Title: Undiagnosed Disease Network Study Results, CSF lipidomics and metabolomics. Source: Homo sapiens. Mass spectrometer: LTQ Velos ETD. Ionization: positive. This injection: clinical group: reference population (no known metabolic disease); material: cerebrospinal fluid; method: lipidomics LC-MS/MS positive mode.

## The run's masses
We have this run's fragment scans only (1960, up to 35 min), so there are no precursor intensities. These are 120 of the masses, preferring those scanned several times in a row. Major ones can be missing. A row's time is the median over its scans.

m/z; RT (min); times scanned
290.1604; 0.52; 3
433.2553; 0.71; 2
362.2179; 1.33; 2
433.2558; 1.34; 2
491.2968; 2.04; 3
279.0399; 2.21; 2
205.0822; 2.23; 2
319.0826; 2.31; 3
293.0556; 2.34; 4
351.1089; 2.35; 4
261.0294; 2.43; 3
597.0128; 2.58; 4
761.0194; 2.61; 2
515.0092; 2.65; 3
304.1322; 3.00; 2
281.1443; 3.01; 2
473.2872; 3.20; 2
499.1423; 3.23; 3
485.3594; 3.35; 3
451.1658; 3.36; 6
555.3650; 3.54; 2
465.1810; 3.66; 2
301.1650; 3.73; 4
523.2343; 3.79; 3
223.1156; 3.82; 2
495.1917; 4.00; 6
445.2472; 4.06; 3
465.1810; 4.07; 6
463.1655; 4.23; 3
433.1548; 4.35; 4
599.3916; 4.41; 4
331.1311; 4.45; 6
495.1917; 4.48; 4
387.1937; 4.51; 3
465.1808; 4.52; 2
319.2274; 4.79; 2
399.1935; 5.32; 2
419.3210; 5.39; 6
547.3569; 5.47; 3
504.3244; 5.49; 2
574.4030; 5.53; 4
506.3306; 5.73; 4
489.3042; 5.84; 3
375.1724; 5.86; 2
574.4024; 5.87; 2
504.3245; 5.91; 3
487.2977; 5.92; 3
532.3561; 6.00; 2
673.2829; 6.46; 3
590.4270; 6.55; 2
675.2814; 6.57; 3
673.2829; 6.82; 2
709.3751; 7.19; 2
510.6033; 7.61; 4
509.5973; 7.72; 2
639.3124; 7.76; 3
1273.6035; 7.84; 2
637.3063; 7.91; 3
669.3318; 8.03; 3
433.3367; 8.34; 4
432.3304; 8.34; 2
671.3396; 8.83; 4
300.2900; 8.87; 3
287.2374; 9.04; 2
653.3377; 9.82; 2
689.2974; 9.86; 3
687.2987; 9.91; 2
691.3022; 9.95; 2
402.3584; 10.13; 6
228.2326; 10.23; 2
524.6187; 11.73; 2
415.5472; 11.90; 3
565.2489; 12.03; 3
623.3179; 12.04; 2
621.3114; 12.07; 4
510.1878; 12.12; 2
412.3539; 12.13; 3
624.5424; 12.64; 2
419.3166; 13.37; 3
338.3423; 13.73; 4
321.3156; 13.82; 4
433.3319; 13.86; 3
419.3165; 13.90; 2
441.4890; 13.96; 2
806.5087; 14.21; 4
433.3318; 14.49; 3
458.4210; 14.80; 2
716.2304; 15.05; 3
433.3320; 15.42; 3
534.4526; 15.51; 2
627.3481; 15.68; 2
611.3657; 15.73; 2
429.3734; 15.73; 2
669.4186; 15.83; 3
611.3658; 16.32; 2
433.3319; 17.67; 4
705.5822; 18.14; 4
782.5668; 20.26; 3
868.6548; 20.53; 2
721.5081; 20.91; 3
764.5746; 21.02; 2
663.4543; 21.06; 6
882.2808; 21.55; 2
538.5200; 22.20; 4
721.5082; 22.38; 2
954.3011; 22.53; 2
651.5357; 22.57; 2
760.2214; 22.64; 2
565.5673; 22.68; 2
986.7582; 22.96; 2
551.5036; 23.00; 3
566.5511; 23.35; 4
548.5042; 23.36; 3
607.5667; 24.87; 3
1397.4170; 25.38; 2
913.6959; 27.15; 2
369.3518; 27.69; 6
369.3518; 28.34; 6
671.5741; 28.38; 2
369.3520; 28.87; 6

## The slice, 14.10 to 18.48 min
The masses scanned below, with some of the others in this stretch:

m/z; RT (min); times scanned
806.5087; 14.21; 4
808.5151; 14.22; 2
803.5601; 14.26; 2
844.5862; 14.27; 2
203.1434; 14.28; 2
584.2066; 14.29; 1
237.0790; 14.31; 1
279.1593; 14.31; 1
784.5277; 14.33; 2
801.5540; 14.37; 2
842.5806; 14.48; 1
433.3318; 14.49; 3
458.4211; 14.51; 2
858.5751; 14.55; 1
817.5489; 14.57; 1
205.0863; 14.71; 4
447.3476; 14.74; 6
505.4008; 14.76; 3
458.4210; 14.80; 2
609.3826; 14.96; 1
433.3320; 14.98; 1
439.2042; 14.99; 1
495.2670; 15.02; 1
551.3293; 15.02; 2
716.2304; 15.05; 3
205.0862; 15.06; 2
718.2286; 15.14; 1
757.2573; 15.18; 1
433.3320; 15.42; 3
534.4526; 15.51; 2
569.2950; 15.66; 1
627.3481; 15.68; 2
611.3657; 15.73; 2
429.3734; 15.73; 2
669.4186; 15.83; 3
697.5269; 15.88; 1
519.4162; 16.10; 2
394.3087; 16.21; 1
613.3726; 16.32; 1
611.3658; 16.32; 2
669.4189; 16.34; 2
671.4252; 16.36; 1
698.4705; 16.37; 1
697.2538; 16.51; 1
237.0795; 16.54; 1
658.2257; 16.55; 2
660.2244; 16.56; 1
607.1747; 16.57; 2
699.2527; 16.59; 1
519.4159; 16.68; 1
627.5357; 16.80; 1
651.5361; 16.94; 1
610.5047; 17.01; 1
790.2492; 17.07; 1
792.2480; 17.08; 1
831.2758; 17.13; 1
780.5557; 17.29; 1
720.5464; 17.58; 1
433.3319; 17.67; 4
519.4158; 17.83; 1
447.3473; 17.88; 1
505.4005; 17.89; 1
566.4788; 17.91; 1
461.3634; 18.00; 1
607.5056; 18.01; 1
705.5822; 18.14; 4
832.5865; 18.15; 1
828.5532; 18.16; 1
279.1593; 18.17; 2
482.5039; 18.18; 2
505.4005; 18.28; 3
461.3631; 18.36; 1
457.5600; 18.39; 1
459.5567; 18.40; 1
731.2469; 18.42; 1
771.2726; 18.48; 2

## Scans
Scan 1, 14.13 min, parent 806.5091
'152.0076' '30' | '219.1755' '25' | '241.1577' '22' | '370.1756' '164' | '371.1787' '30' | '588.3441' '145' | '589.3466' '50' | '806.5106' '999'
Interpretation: Tentatively CC(C)Cc1cc(Cn2c(=O)n(Cc3cc(CC(C)C)c(O)c(C(C)(C)C)c3)c(=O)n(Cc3cc(CC(C)C)c(O)c(C(C)(C)C)c3)c2=O)cc(C(C)(C)C)c1O or a related isomer (C48H69N3O6, [M+Na]+). Class: Benzene and substituted derivatives.
Annotated peaks:
- 806.5106 = C48H69N3NaO6+ (precursor)
- 219.1755 = C15H23O+
- 152.0076 = C3H3N3NaO3+

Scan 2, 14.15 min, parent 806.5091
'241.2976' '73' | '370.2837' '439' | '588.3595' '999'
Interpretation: Likely formula C48H69N3O6 ([M+Na]+, ion C48H69N3NaO6+). Class: Benzene and substituted derivatives. This scan alone may not settle the call.
Annotated peaks:
- 588.3595 = C37H47N3NaO2+

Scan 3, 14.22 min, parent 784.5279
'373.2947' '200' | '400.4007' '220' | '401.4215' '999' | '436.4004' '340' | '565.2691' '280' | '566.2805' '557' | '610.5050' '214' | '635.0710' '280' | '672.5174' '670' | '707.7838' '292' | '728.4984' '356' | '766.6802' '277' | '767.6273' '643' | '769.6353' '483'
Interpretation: Tentative composition C48H70N3O6+. Another ion of the same compound would help confirm this.

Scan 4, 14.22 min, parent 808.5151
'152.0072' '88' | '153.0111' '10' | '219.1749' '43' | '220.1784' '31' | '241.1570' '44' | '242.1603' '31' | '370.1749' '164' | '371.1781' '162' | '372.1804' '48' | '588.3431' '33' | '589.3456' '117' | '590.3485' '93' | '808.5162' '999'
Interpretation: Tentative composition C48H69N3NaO6+. The selected precursor is its M+2 isotope peak.

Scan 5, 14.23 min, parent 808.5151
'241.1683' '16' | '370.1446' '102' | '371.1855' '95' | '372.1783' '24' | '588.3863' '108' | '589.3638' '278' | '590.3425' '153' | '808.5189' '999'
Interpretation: Tentative composition C48H69N3NaO6+. The selected precursor is its M+2 isotope peak.

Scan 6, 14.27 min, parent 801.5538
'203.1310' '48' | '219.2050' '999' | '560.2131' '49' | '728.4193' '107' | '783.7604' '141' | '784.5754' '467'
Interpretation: Tentative composition C48H73N4O6+. This scan alone may not settle the call.

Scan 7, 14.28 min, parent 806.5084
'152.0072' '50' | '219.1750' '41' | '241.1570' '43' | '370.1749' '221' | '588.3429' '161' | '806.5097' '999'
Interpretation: Tentatively CC(C)Cc1cc(Cn2c(=O)n(Cc3cc(CC(C)C)c(O)c(C(C)(C)C)c3)c(=O)n(Cc3cc(CC(C)C)c(O)c(C(C)(C)C)c3)c2=O)cc(C(C)(C)C)c1O or a related isomer (C48H69N3O6, [M+Na]+). Class: Benzene and substituted derivatives.
Annotated peaks:
- 806.5097 = C48H69N3NaO6+ (precursor)
- 241.1570 = C15H22NaO+
- 219.1750 = C15H23O+
- 152.0072 = C3H3N3NaO3+

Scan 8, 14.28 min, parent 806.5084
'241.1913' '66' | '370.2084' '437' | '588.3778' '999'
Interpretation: Likely formula C48H69N3O6 ([M+Na]+, ion C48H69N3NaO6+). Class: Benzene and substituted derivatives. This scan alone may not settle the call.
Annotated peaks:
- 241.1913 = C13H25N2O2+

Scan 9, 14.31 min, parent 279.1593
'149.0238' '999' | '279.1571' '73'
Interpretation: Likely formula C16H22O4 ([M+H]+, ion C16H23O4+). Class: Benzene and substituted derivatives.
Annotated peaks:
- 279.1571 = C16H23O4+ (precursor)
- 149.0238 = C8H5O3+
Structure candidates for C16H22O4 [M+H]+, most likely first:
- Octyl hydrogen phthalate, CCCCCCCCOC(=O)c1ccccc1C(=O)O, p=0.32
- Dibutyl phthalate, CCCCOC(=O)c1ccccc1C(=O)OCCCC, p=0.06
- Diisobutyl phthalate, CC(C)COC(=O)c1ccccc1C(=O)OCC(C)C, p=0.05
- not listed, p=0.57

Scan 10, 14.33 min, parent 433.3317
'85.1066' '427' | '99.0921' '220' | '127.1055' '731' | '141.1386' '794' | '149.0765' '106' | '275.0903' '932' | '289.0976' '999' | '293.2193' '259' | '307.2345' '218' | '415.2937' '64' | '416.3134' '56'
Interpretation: Tentative composition C27H45O4+. This scan alone may not settle the call. Some main peaks are unassigned, so the spectrum may be mixed.

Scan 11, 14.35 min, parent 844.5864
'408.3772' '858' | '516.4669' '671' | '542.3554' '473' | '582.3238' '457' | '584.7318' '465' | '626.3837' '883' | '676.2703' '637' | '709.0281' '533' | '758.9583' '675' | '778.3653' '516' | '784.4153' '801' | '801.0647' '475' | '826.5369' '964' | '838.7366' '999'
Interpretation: Tentative composition C49H83NO8P+. This scan alone may not settle the call.

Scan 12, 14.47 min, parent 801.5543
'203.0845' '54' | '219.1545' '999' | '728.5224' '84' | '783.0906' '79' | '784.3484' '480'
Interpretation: Tentative composition C48H73N4O6+. Another ion of the same compound would help confirm this. Some main peaks are unassigned, so the spectrum may be mixed.

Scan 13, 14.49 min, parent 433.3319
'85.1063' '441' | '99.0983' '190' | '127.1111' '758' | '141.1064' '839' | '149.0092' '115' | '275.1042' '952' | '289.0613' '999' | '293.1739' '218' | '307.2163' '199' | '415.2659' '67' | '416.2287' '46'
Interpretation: Tentative composition C27H45O4+. Some main peaks are unassigned, so the spectrum may be mixed.

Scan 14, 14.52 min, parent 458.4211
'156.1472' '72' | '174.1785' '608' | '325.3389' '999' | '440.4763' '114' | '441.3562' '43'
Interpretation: Composition C27H56NO4+; not identified further. This scan alone may not settle the call.

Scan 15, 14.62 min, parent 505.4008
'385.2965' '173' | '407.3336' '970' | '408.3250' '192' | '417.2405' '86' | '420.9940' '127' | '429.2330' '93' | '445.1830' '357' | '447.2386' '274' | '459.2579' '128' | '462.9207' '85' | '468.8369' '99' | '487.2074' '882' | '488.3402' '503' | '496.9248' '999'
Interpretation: Tentative composition C30H53N2O4+.

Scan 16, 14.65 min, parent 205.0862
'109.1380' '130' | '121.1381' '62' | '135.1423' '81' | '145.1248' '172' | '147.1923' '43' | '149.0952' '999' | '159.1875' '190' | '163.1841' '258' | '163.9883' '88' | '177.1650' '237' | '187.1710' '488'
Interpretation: Tentative composition C12H13O3+.

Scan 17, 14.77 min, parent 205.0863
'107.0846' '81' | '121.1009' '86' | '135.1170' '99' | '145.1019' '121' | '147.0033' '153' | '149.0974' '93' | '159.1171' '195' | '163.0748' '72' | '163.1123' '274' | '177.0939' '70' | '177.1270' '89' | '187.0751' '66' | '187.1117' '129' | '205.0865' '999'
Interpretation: Tentative composition C12H13O3+. This scan alone may not settle the call.

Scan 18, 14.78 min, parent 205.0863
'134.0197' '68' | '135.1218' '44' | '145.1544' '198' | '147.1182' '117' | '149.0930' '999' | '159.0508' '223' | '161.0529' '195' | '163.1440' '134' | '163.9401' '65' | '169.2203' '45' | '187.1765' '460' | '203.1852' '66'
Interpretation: Tentative composition C12H13O3+. This scan alone may not settle the call. Some main peaks are unassigned, so the spectrum may be mixed.

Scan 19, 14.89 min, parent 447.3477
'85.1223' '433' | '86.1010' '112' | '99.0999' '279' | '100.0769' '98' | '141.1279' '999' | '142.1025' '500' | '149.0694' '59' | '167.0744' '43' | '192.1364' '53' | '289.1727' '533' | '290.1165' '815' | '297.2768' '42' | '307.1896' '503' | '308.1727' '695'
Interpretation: Tentative composition C28H47O4+. This scan alone may not settle the call. Some main peaks are unassigned, so the spectrum may be mixed.

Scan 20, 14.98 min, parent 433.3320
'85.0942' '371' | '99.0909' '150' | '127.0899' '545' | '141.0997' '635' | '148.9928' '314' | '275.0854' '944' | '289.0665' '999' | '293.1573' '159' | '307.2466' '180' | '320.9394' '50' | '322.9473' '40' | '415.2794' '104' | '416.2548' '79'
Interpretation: Tentative composition C27H45O4+. This scan alone may not settle the call. Some main peaks are unassigned, so the spectrum may be mixed.

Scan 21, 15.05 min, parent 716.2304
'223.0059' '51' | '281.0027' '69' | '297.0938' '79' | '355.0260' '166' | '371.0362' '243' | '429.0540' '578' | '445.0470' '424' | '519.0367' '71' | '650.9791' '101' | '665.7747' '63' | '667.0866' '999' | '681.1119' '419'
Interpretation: Likely siloxane background ion. This scan alone may not settle the call.

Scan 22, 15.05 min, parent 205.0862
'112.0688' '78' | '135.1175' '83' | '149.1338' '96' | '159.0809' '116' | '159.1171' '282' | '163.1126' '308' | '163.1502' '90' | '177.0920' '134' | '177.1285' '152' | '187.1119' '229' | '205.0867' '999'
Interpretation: Tentative composition C12H13O3+. This scan alone may not settle the call.

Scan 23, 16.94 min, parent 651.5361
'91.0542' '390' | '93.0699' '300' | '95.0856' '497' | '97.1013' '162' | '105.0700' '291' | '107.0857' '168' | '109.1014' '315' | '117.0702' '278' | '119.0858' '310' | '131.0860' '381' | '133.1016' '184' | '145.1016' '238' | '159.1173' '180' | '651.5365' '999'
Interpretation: Likely formula C43H72O5 ([M+H-H2O]+, ion C43H71O4+). Class: Glycerolipids.
Annotated peaks:
- 651.5365 = C43H71O4+ (precursor)
- 159.1173 = C12H15+
- 145.1016 = C11H13+
- 133.1016 = C10H13+
- 131.0860 = C10H11+
- 119.0858 = C9H11+
- 117.0702 = C9H9+
- 109.1014 = C8H13+
- 107.0857 = C8H11+
- 105.0700 = C8H9+
- 97.1013 = C7H13+
- 95.0856 = C7H11+
- 93.0699 = C7H9+
- 91.0542 = C7H7+

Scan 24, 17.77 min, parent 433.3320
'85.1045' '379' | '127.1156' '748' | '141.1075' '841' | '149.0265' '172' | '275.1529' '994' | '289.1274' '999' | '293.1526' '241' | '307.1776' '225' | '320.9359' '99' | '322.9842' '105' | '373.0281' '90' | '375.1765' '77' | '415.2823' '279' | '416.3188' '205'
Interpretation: Tentative composition C27H45O4+. This scan alone may not settle the call. Some main peaks are unassigned, so the spectrum may be mixed.

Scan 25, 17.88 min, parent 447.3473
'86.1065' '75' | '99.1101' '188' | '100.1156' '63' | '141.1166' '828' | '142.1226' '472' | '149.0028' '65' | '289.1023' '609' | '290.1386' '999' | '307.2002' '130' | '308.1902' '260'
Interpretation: Tentative composition C28H47O4+. This scan alone may not settle the call. Some main peaks are unassigned, so the spectrum may be mixed.

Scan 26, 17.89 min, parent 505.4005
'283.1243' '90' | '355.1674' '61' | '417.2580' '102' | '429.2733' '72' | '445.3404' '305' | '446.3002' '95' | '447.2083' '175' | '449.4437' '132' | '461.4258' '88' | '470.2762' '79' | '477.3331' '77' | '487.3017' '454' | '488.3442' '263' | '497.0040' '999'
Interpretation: Tentative composition C30H53N2O4+. This scan alone may not settle the call.

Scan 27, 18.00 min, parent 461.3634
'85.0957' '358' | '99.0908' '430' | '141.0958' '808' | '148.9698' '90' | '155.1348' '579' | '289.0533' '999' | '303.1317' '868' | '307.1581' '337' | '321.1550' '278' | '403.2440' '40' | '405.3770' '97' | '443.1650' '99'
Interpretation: Composition C29H49O4+; not identified further. This scan alone may not settle the call. Some main peaks are unassigned, so the spectrum may be mixed.

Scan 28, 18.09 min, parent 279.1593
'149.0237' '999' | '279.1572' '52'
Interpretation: Likely formula C16H22O4 ([M+H]+, ion C16H23O4+). Class: Benzene and substituted derivatives.
Annotated peaks:
- 279.1572 = C16H23O4+ (precursor)
- 149.0237 = C8H5O3+
Structure candidates for C16H22O4 [M+H]+, most likely first:
- Dibutyl phthalate, CCCCOC(=O)c1ccccc1C(=O)OCCCC, p=0.34
- Octyl hydrogen phthalate, CCCCCCCCOC(=O)c1ccccc1C(=O)O, p=0.06
- Diisobutyl phthalate, CC(C)COC(=O)c1ccccc1C(=O)OCC(C)C, p=0.05
- not listed, p=0.55

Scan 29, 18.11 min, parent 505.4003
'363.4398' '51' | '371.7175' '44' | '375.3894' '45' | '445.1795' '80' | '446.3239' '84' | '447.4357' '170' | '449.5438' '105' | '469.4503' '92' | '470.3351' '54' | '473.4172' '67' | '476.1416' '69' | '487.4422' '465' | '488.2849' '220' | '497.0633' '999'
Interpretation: Tentative composition C30H53N2O4+. This scan alone may not settle the call. Some main peaks are unassigned, so the spectrum may be mixed.

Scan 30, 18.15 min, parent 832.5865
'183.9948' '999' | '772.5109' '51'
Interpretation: Likely formula C48H82NO8P ([M+H]+, ion C48H83NO8P+). This scan alone may not settle the call.

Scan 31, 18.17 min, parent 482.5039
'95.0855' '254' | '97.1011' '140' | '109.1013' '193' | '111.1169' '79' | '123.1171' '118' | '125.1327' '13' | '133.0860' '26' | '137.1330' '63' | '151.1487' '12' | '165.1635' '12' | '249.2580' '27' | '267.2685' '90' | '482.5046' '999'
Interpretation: Low-mass fragments fit 137.1330 C10H17+, 125.1327 C9H17+, 123.1171 C9H15+, 111.1169 C8H15+, 109.1013 C8H13+, 97.1011 C7H13+, 95.0855 C7H11+. Candidate ion formulas, none certain: C30H64N3O+, score 0.32.

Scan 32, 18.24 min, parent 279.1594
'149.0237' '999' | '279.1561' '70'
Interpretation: Likely formula C16H22O4 ([M+H]+, ion C16H23O4+). Class: Benzene and substituted derivatives. This scan alone may not settle the call.
Annotated peaks:
- 279.1561 = C16H23O4+ (precursor)
- 149.0237 = C8H5O3+
Structure candidates for C16H22O4 [M+H]+, most likely first:
- Dibutyl phthalate, CCCCOC(=O)c1ccccc1C(=O)OCCCC, p=0.27
- Diisobutyl phthalate, CC(C)COC(=O)c1ccccc1C(=O)OCC(C)C, p=0.06
- Octyl hydrogen phthalate, CCCCCCCCOC(=O)c1ccccc1C(=O)O, p=0.06
- not listed, p=0.61

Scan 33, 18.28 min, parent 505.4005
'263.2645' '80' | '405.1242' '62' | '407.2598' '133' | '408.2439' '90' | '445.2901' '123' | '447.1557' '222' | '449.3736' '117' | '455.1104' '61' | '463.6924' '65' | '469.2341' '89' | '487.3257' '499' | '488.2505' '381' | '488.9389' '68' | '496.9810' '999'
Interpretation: Tentative composition C30H53N2O4+. This scan alone may not settle the call. Some main peaks are unassigned, so the spectrum may be mixed.

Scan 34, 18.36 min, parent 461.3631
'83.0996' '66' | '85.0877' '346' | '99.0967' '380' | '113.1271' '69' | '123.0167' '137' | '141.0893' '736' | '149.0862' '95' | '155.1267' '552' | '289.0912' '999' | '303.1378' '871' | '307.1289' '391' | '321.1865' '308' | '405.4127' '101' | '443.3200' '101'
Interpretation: Tentative composition C29H49O4+. This scan alone may not settle the call. Some main peaks are unassigned, so the spectrum may be mixed.

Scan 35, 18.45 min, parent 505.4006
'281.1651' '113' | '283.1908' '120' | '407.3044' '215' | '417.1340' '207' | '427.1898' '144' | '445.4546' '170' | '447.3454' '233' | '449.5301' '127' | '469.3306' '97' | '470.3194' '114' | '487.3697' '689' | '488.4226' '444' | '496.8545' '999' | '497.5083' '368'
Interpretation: Tentative composition C30H53N2O4+. This scan alone may not settle the call.

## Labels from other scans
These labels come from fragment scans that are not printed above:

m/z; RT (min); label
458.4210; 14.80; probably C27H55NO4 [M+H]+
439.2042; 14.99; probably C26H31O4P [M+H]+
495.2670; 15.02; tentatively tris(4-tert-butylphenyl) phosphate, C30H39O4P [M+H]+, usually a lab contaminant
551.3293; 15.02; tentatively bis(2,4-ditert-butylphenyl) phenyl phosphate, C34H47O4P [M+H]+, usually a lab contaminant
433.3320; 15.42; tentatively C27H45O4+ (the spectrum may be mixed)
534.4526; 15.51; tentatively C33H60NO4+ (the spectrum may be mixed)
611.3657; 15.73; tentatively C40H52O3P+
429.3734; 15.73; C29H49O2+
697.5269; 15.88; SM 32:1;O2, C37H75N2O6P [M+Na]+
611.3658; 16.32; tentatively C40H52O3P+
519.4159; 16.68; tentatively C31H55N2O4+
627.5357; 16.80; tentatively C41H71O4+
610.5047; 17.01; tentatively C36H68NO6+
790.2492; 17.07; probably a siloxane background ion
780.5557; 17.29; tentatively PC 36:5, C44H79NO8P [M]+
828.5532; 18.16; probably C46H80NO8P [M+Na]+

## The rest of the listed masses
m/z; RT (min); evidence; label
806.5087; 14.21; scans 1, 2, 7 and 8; tentatively CC(C)Cc1cc(Cn2c(=O)n(Cc3cc(CC(C)C)c(O)c(C(C)(C)C)c3)c(=O)n(Cc3cc(CC(C)C)c(O)c(C(C)(C)C)c3)c2=O)cc(C(C)(C)C)c1O or an isomer, C48H69N3O6 [M+Na]+, usually a lab contaminant
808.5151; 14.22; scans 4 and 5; perhaps an isotope peak of C48H69N3NaO6+
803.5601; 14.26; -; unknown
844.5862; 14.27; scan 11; tentatively C49H83NO8P+
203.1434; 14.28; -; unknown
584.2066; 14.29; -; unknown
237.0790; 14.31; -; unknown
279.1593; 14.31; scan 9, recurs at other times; probably C16H22O4 [M+H]+ (perhaps background, or a peak's tail)
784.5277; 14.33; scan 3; tentatively C48H70N3O6+
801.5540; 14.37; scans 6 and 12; tentatively C48H73N4O6+
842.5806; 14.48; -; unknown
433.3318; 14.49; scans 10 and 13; tentatively C27H45O4+ (the spectrum may be mixed)
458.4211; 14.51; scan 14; probably C27H56NO4+
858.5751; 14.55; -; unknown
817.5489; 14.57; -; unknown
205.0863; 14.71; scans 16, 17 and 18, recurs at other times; tentatively C12H13O3+ (perhaps background, or a peak's tail)
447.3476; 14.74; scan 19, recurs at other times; tentatively C28H47O4+ (the spectrum may be mixed) (perhaps background, or a peak's tail)
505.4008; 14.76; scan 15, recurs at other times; tentatively C30H53N2O4+ (perhaps background, or a peak's tail)
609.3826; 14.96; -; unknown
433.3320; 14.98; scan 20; tentatively C27H45O4+ (the spectrum may be mixed)
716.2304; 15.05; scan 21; probably a siloxane background ion
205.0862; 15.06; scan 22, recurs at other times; tentatively C12H13O3+ (perhaps background, or a peak's tail)
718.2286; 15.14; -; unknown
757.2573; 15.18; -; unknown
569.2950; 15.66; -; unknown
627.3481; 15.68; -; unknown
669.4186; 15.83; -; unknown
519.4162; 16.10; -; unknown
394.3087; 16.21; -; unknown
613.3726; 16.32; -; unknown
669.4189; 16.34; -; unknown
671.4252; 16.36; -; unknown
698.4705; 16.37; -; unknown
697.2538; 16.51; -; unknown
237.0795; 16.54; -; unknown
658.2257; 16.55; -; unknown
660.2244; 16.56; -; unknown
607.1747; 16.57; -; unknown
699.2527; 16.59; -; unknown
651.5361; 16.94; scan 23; probably C43H72O5 [M+H-H2O]+
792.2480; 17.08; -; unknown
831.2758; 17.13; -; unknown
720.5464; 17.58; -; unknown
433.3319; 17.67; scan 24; tentatively C27H45O4+ (the spectrum may be mixed)
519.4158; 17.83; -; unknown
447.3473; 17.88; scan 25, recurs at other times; tentatively C28H47O4+ (the spectrum may be mixed) (perhaps background, or a peak's tail)
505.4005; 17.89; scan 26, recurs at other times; tentatively C30H53N2O4+ (perhaps background, or a peak's tail)
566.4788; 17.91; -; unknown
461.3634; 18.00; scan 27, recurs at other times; probably C29H49O4+ (the spectrum may be mixed) (perhaps background, or a peak's tail)
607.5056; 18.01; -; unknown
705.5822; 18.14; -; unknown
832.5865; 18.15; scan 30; probably C48H82NO8P [M+H]+
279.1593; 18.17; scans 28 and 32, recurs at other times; probably C16H22O4 [M+H]+ (perhaps background, or a peak's tail)
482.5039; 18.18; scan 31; unknown
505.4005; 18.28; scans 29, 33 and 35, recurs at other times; tentatively C30H53N2O4+ (the spectrum may be mixed) (perhaps background, or a peak's tail)
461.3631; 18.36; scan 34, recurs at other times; tentatively C29H49O4+ (the spectrum may be mixed) (perhaps background, or a peak's tail)
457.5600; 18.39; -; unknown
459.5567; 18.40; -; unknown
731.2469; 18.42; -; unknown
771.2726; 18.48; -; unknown